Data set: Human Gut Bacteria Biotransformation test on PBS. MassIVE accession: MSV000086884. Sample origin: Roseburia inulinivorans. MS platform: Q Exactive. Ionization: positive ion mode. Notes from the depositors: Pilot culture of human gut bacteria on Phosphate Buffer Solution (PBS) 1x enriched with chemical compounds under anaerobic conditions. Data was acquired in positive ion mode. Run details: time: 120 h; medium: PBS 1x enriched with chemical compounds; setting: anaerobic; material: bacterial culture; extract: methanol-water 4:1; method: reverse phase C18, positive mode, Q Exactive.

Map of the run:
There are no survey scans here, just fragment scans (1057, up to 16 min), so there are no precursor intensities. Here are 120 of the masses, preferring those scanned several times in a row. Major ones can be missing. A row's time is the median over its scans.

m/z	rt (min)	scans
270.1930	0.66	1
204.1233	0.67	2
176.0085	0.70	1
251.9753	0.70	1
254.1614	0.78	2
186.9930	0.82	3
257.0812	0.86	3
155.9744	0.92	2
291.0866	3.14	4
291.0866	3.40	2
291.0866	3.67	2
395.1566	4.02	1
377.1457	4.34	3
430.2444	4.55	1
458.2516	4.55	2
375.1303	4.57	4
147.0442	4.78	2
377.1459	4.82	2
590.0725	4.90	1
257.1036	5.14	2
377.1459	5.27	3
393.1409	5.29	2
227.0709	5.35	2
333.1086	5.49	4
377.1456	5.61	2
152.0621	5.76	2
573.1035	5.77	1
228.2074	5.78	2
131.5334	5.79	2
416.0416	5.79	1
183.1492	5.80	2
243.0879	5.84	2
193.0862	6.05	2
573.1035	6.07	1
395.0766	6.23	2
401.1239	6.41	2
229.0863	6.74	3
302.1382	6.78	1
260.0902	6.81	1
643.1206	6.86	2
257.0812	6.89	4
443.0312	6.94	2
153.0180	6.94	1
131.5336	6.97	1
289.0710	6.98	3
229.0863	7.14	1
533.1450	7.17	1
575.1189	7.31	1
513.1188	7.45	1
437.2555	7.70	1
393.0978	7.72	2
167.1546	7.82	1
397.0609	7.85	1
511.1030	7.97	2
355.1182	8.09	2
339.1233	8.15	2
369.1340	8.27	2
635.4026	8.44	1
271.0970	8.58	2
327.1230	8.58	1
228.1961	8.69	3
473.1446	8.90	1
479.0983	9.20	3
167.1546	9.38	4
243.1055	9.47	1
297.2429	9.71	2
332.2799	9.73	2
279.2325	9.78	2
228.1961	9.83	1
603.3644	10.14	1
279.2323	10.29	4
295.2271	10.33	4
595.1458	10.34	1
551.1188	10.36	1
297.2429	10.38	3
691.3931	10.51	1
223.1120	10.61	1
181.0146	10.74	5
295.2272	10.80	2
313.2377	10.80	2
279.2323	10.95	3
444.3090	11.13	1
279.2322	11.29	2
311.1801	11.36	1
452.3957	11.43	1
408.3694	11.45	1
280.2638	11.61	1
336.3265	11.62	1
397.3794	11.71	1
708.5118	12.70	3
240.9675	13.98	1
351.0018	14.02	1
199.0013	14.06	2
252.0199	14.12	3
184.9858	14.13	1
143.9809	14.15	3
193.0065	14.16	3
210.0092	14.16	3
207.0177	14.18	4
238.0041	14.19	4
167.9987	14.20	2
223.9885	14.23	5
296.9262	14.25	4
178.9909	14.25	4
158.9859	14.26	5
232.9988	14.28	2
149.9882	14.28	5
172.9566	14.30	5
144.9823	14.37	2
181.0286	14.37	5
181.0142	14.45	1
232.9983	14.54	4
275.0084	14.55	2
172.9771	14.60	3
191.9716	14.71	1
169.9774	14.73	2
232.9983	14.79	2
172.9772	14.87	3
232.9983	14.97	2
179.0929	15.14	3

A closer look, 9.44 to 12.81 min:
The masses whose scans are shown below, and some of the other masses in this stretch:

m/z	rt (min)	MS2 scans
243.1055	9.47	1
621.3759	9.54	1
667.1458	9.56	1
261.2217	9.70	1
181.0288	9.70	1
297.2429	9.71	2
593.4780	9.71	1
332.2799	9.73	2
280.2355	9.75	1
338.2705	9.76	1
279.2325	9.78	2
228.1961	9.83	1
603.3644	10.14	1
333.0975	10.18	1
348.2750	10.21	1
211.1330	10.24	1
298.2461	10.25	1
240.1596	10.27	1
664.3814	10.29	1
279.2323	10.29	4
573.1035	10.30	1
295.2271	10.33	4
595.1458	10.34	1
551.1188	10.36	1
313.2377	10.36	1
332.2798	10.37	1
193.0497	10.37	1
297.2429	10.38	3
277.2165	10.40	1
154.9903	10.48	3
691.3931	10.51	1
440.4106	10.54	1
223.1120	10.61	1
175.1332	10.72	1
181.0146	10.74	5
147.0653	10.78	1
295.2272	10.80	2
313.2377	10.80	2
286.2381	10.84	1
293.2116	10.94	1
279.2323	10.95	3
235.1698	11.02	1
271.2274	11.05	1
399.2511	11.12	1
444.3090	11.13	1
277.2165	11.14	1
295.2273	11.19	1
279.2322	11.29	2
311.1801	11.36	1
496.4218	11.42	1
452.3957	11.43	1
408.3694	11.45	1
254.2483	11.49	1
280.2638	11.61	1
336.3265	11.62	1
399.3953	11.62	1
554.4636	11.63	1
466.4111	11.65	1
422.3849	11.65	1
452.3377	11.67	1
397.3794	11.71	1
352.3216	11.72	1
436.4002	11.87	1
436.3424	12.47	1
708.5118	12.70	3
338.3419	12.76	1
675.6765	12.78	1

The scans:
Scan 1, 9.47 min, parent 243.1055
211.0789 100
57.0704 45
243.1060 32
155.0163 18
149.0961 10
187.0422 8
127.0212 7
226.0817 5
Precursor loses CH4O to 211.0789. Fragment formulas: 211.0789 C11H15O2S+, 57.0704 C4H9+. Tentative composition C12H19O3S+. (p = 0.66) Likely class: Benzene and substituted derivatives.

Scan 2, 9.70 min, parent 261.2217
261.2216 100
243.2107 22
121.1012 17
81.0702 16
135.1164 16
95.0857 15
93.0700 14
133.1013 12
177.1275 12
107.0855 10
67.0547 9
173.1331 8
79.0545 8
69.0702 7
Fragment formulas: 243.2107 C18H27+, 135.1164 C10H15+, 121.1012 C9H13+, 95.0857 C7H11+, 93.0700 C7H9+, 81.0702 C6H9+. Composition C18H29O+; not identified further. (p = 1.00) Likely class: Fatty Acyls.

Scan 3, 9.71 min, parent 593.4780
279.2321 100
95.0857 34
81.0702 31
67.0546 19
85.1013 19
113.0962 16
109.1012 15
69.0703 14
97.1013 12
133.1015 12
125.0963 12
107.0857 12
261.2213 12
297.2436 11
Peaks explained: 279.2321 C18H31O2+, 95.0857 C7H11+. Composition C36H65O6+; not identified further. (p = 0.99)

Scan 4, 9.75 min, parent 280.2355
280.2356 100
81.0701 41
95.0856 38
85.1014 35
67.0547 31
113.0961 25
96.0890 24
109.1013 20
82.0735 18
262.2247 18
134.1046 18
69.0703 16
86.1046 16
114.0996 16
Precursor loses H2O to 262.2247. Composition C18H31O2+; not identified further. (p = 0.98) Likely class: Fatty Acyls. The selected precursor is its M+1 isotope peak.

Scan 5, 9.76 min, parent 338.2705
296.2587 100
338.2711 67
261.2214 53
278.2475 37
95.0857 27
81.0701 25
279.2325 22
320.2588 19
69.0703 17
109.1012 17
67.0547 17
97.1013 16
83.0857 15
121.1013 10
Composition C20H36NO3+; not identified further. (p = 0.99).
Candidates for C20H35NO3 [M+H]+, with the chance of each:
- 2-acetamidooctadeca-9,12-dienoic acid, CCCCCC=CCC=CCCCCCCC(NC(C)=O)C(=O)O (0.25)
- [(2S,3R,11E)-2-acetamidohexadeca-11,15-dien-3-yl] acetate, C=CCCC=CCCCCCCCC(OC(C)=O)C(C)NC(C)=O (0.12)
- CC(=O)NCCCCCC=CCC=CCCCCCCCC(=O)O (in silico) (0.03)
- not listed (0.60)

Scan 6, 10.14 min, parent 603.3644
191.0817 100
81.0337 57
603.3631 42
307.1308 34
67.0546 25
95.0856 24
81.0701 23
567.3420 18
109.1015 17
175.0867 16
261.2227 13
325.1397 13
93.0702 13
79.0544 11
Precursor loses 2 H2O to 567.3420. No formula scored well. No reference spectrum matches.

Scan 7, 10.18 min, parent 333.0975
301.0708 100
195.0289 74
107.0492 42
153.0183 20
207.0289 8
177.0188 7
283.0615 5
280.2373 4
Fragments: 301.0708 C16H13O6+, 195.0289 C9H7O5+, 107.0492 C7H7O+. C17H17O7+; most likely C17H16O7 as [M+H]+. No structure assigned. (p = 0.93)

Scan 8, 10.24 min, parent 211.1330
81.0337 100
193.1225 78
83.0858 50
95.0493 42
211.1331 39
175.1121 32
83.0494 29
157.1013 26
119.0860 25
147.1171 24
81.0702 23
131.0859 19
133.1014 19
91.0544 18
Assigned ions: 193.1225 C12H17O2+, 175.1121 C12H15O+, 95.0493 C6H7O+, 83.0858 C6H11+, 83.0494 C5H7O+, 81.0337 C5H5O+. Composition C12H19O3+; not identified further. (p = 1.00)

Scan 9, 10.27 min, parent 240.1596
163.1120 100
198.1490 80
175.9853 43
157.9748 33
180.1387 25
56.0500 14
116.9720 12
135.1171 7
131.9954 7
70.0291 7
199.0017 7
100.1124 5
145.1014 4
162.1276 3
Assigned ions: 198.1490 C11H20NO2+, 180.1387 C11H18NO+, 163.1120 C11H15O+. Composition C13H22NO3+; not identified further. (p = 0.99)

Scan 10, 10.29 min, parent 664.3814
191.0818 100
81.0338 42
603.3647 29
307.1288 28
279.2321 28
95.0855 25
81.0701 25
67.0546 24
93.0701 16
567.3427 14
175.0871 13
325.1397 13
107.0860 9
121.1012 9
Ranked ion formulas (unconfirmed): C34H54N3O10+ 0.44. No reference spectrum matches.

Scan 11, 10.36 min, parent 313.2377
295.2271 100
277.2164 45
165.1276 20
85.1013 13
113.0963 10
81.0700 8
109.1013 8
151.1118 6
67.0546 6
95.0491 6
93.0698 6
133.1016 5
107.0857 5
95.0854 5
Fragments: 295.2271 C18H31O3+, 277.2164 C18H29O2+, 165.1276 C11H17O+, 85.1013 C6H13+. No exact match. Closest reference: FA 18:2;O3 ([M+H-H2O]+ 311.2217), shifted by +2.0157 (+H2). That gives C18H33O4+. Treat the relationship as a lead only.

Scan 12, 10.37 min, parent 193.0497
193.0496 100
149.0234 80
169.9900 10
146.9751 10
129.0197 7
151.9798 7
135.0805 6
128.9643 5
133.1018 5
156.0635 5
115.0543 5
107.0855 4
Tentative composition C10H9O4+. This spectrum alone may not be enough to confirm it. (p = 0.84)

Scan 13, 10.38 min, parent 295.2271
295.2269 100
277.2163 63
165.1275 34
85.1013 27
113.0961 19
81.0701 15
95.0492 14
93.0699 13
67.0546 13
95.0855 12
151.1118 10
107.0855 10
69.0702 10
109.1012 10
Assigned ions: 277.2163 C18H29O2+, 165.1275 C11H17O+. Composition C18H31O3+; not identified further. (p = 1.00)

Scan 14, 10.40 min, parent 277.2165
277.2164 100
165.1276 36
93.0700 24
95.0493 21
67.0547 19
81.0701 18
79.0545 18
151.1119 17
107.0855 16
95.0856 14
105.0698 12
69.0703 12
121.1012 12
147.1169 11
Assigned ions: 165.1276 C11H17O+, 95.0493 C6H7O+, 93.0700 C7H9+, 67.0547 C5H7+. Composition C18H29O2+; not identified further. (p = 1.00)

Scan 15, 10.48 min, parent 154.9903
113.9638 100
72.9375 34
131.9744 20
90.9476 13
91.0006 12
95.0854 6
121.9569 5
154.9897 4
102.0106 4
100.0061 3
Likely inorganic or metal-containing ion. (p = 0.80)

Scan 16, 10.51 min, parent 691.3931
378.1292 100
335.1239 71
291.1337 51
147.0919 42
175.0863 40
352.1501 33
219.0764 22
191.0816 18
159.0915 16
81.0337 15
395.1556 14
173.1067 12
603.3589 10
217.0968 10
No formula scored well. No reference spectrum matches.

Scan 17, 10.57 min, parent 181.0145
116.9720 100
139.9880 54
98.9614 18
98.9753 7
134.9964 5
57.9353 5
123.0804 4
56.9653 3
Likely inorganic or metal-containing ion. (p = 0.80)

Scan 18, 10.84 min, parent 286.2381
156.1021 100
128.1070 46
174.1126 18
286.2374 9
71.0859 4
Fragment formulas: 174.1126 C8H16NO3+, 156.1021 C8H14NO2+, 128.1070 C7H14NO+. C16H32NO3+; most likely C16H31NO3 as [M+H]+. No structure assigned. (p = 0.71)

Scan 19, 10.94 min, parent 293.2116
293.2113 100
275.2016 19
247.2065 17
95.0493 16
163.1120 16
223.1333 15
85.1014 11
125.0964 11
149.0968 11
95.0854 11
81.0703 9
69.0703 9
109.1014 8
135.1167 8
Fragment formulas: 275.2016 C18H27O2+, 247.2065 C17H27O+, 223.1333 C13H19O3+, 163.1120 C11H15O+, 95.0493 C6H7O+, 85.1014 C6H13+. Composition C18H29O3+; not identified further. (p = 1.00)

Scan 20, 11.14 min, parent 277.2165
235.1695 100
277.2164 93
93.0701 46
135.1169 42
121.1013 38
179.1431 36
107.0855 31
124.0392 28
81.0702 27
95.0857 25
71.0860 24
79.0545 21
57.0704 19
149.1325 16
Peaks explained: 235.1695 C15H23O2+, 135.1169 C10H15+, 93.0701 C7H9+. Composition C18H29O2+; not identified further. (p = 1.00)

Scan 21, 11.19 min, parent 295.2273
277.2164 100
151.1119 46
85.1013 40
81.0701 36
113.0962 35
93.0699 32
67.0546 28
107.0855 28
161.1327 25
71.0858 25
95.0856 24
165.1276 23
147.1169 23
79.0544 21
Peaks explained: 277.2164 C18H29O2+, 151.1119 C10H15O+, 113.0962 C7H13O+, 93.0699 C7H9+, 85.1013 C6H13+, 81.0701 C6H9+. C18H31O3+; most likely C18H30O3 as [M+H]+. No structure assigned. (p = 0.88) Likely class: Fatty Acyls.

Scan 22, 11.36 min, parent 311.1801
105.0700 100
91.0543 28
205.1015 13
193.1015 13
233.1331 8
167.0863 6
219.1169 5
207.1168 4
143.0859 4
Assigned ions: 205.1015 C16H13+, 193.1015 C15H13+, 105.0700 C8H9+, 91.0543 C7H7+. Level 4: C24H23+.

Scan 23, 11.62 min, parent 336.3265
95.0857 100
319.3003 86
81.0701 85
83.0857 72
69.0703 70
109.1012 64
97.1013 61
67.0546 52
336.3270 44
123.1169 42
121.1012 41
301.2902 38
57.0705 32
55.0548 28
Composition C22H42NO+; not identified further. (p = 0.99)

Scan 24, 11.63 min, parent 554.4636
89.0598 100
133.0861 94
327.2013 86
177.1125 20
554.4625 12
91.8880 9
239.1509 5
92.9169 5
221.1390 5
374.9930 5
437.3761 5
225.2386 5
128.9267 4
C29H64NO8+; most likely C29H60O8 as [M+NH4]+. No structure assigned. (p = 0.99).
Candidates for C29H60O8 [M+NH4]+, with the chance of each:
- CCCCCCCCCCCCCCCOCCOCCOCCOCCOCCOCCOCCO (0.24)
- CCCCCCCCCCCCCC(C)OCCOCCOCCOCCOCCOCCOCCO (in silico) (0.06)
- not listed (0.70)

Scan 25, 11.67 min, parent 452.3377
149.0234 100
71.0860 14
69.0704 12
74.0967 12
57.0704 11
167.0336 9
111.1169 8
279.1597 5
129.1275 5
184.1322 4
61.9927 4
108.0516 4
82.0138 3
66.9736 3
Assigned ions: 149.0234 C8H5O3+, 71.0860 C5H11+. C26H46NO5+; most likely C26H42O5 as [M+NH4]+. No structure assigned. (p = 0.97)

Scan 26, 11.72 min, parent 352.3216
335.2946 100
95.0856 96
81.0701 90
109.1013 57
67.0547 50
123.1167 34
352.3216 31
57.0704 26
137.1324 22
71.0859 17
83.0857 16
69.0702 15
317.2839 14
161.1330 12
Assigned ions: 335.2946 C22H39O2+, 123.1167 C9H15+, 109.1013 C8H13+, 95.0856 C7H11+, 81.0701 C6H9+, 67.0547 C5H7+. Composition C22H42NO2+; not identified further. (p = 1.00)

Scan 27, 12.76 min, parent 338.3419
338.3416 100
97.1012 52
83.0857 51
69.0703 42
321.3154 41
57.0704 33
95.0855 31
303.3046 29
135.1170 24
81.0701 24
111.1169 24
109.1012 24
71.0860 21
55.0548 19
Assigned ions: 321.3154 C22H41O+, 97.1012 C7H13+, 95.0855 C7H11+, 83.0857 C6H11+, 69.0703 C5H9+, 57.0704 C4H9+. Composition C22H44NO+; not identified further. (p = 1.00) Likely class: Fatty Acyls. Possibly formed in the source.

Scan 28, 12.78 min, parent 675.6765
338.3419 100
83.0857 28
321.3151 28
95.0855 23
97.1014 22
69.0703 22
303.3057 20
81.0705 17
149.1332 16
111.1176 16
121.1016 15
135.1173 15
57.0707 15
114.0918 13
Assigned product ions: 338.3419 C22H44NO+, 321.3151 C22H41O+, 95.0855 C7H11+, 83.0857 C6H11+. Composition C44H87N2O2+; not identified further. (p = 0.99) Likely class: Fatty Acyls.

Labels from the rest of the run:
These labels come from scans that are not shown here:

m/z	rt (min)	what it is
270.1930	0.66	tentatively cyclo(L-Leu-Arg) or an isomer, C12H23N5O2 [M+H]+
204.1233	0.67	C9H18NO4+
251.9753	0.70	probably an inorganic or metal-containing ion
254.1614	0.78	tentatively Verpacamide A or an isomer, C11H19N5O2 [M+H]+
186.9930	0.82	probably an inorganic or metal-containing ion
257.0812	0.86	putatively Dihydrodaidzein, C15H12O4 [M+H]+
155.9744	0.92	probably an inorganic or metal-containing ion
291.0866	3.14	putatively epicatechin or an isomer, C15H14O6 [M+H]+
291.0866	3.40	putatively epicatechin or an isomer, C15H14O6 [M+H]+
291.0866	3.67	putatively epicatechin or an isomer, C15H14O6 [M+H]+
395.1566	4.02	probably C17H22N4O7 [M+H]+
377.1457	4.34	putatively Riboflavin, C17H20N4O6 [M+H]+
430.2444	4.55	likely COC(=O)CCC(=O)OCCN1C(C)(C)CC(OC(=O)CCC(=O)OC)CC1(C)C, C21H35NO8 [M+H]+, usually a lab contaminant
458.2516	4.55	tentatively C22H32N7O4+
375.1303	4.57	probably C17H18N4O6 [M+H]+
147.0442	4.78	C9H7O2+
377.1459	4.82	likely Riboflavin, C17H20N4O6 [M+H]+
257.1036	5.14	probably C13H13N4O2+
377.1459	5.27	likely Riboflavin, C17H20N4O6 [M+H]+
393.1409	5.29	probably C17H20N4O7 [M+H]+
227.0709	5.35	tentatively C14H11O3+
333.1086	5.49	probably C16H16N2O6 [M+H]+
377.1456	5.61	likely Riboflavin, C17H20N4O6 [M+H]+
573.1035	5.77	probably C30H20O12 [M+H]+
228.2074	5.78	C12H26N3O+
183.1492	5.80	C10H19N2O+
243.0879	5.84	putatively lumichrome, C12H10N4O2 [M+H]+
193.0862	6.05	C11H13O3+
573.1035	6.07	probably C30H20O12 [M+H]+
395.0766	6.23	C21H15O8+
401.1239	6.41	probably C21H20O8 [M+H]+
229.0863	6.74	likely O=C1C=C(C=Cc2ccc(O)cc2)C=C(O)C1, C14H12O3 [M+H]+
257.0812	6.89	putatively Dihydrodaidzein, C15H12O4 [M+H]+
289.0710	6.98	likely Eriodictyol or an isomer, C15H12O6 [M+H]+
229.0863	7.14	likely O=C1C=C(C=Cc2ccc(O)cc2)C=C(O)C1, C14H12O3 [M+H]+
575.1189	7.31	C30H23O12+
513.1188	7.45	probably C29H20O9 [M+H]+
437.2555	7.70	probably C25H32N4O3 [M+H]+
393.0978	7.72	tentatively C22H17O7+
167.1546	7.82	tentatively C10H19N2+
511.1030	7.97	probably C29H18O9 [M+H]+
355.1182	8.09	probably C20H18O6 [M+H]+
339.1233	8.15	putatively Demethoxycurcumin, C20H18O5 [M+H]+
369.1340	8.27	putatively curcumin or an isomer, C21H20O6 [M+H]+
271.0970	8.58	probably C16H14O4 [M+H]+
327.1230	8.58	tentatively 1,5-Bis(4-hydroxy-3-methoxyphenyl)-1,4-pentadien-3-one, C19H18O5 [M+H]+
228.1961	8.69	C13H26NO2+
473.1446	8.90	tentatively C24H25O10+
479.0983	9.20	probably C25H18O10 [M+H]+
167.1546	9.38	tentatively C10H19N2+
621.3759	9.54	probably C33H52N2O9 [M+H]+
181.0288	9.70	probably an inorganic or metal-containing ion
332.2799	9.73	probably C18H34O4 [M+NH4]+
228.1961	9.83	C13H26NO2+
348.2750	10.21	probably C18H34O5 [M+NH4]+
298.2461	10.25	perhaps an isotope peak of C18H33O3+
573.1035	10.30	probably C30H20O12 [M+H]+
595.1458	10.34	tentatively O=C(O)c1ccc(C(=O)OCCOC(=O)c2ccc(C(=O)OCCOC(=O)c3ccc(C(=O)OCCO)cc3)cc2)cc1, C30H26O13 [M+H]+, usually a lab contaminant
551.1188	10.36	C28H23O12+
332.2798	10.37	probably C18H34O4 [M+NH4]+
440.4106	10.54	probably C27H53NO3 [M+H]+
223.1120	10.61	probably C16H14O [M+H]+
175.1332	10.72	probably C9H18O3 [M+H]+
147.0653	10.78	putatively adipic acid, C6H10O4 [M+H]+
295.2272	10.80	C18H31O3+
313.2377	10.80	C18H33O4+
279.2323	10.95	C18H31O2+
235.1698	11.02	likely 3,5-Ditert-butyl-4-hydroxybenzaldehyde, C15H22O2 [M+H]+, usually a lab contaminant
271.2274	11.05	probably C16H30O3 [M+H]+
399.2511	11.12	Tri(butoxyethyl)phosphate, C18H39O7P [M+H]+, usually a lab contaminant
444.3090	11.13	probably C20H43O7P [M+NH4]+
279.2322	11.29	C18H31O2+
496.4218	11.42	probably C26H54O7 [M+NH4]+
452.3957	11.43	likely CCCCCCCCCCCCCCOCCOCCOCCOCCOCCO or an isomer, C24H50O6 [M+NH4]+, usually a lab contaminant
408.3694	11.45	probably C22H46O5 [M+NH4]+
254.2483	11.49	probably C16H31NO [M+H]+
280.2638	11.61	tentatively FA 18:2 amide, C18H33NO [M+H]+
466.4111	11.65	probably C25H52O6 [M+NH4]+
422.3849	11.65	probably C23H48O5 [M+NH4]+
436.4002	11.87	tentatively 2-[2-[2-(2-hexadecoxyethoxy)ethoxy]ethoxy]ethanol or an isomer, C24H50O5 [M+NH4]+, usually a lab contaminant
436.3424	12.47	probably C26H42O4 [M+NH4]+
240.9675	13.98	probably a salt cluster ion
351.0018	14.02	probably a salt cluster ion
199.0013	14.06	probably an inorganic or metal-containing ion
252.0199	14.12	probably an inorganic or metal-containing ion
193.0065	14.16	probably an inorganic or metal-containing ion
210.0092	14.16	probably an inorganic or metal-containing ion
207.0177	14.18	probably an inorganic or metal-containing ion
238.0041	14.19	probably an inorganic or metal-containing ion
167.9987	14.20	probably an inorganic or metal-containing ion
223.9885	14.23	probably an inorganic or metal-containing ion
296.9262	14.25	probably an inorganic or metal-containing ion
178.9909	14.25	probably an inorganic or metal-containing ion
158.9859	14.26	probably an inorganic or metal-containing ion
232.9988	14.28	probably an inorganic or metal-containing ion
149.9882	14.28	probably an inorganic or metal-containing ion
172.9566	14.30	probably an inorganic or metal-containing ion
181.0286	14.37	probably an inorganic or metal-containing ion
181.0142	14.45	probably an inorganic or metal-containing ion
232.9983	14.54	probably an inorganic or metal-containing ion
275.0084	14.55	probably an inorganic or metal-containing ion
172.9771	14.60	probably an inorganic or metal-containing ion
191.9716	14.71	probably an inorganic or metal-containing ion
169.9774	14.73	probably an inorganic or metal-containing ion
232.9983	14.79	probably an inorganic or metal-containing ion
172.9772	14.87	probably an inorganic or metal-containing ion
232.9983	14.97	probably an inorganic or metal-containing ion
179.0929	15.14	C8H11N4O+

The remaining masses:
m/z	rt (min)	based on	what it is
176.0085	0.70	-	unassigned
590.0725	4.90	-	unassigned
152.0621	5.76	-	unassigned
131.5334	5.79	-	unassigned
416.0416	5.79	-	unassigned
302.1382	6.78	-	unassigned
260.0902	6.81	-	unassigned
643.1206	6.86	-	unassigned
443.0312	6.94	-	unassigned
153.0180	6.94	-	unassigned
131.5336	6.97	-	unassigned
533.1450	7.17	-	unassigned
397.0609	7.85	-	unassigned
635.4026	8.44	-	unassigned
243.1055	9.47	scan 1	tentatively C12H19O3S+
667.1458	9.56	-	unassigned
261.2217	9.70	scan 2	C18H29O+
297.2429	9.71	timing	probably [M+H-H2O]+ of the molecule that gives 332.2799 (C18H34O4)
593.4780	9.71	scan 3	C36H65O6+
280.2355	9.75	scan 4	perhaps an isotope peak of C18H31O2+
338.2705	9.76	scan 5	C20H36NO3+
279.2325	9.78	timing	probably [M+H-2H2O]+ of the molecule that gives 332.2799 (C18H34O4)
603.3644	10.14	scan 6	unassigned
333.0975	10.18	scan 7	probably C17H16O7 [M+H]+
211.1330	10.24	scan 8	C12H19O3+
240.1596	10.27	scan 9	C13H22NO3+
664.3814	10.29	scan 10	unassigned
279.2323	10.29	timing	probably [M+H-2H2O]+ of the molecule that gives 332.2798 (C18H34O4)
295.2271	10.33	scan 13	C18H31O3+
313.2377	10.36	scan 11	C18H33O4+
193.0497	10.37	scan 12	tentatively C10H9O4+
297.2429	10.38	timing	probably [M+H-H2O]+ of the molecule that gives 332.2798 (C18H34O4)
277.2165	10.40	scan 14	C18H29O2+
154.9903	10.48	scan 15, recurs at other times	probably an inorganic or metal-containing ion (perhaps background, or a peak's tail)
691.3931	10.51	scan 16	unassigned
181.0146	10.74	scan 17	probably an inorganic or metal-containing ion
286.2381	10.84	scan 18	probably C16H31NO3 [M+H]+
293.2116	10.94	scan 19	C18H29O3+
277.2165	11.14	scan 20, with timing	probably [M+H-H2O]+ of the molecule that gives 295.2273 (C18H30O3)
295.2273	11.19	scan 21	probably C18H30O3 [M+H]+
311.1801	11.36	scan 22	C24H23+
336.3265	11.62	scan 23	C22H42NO+
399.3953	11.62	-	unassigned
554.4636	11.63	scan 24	probably C29H60O8 [M+NH4]+
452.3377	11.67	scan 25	probably C26H42O5 [M+NH4]+
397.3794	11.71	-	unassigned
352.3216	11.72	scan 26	C22H42NO2+
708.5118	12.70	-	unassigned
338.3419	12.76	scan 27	C22H44NO+
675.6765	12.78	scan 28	C44H87N2O2+
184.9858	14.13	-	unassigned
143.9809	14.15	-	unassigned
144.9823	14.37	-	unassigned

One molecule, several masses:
- At 9.73 min, 3 masses probably come from one molecule, C18H34O4: 332.2799 [M+NH4]+, 297.2429 [M+H-H2O]+ and 279.2325 [M+H-2H2O]+.
- At 10.37 min, 3 masses probably come from one molecule, C18H34O4: 332.2798 [M+NH4]+, 297.2429 [M+H-H2O]+ and 279.2323 [M+H-2H2O]+.
- At 11.19 min, 2 masses probably come from one molecule, C18H30O3: 295.2273 [M+H]+ and 277.2165 [M+H-H2O]+.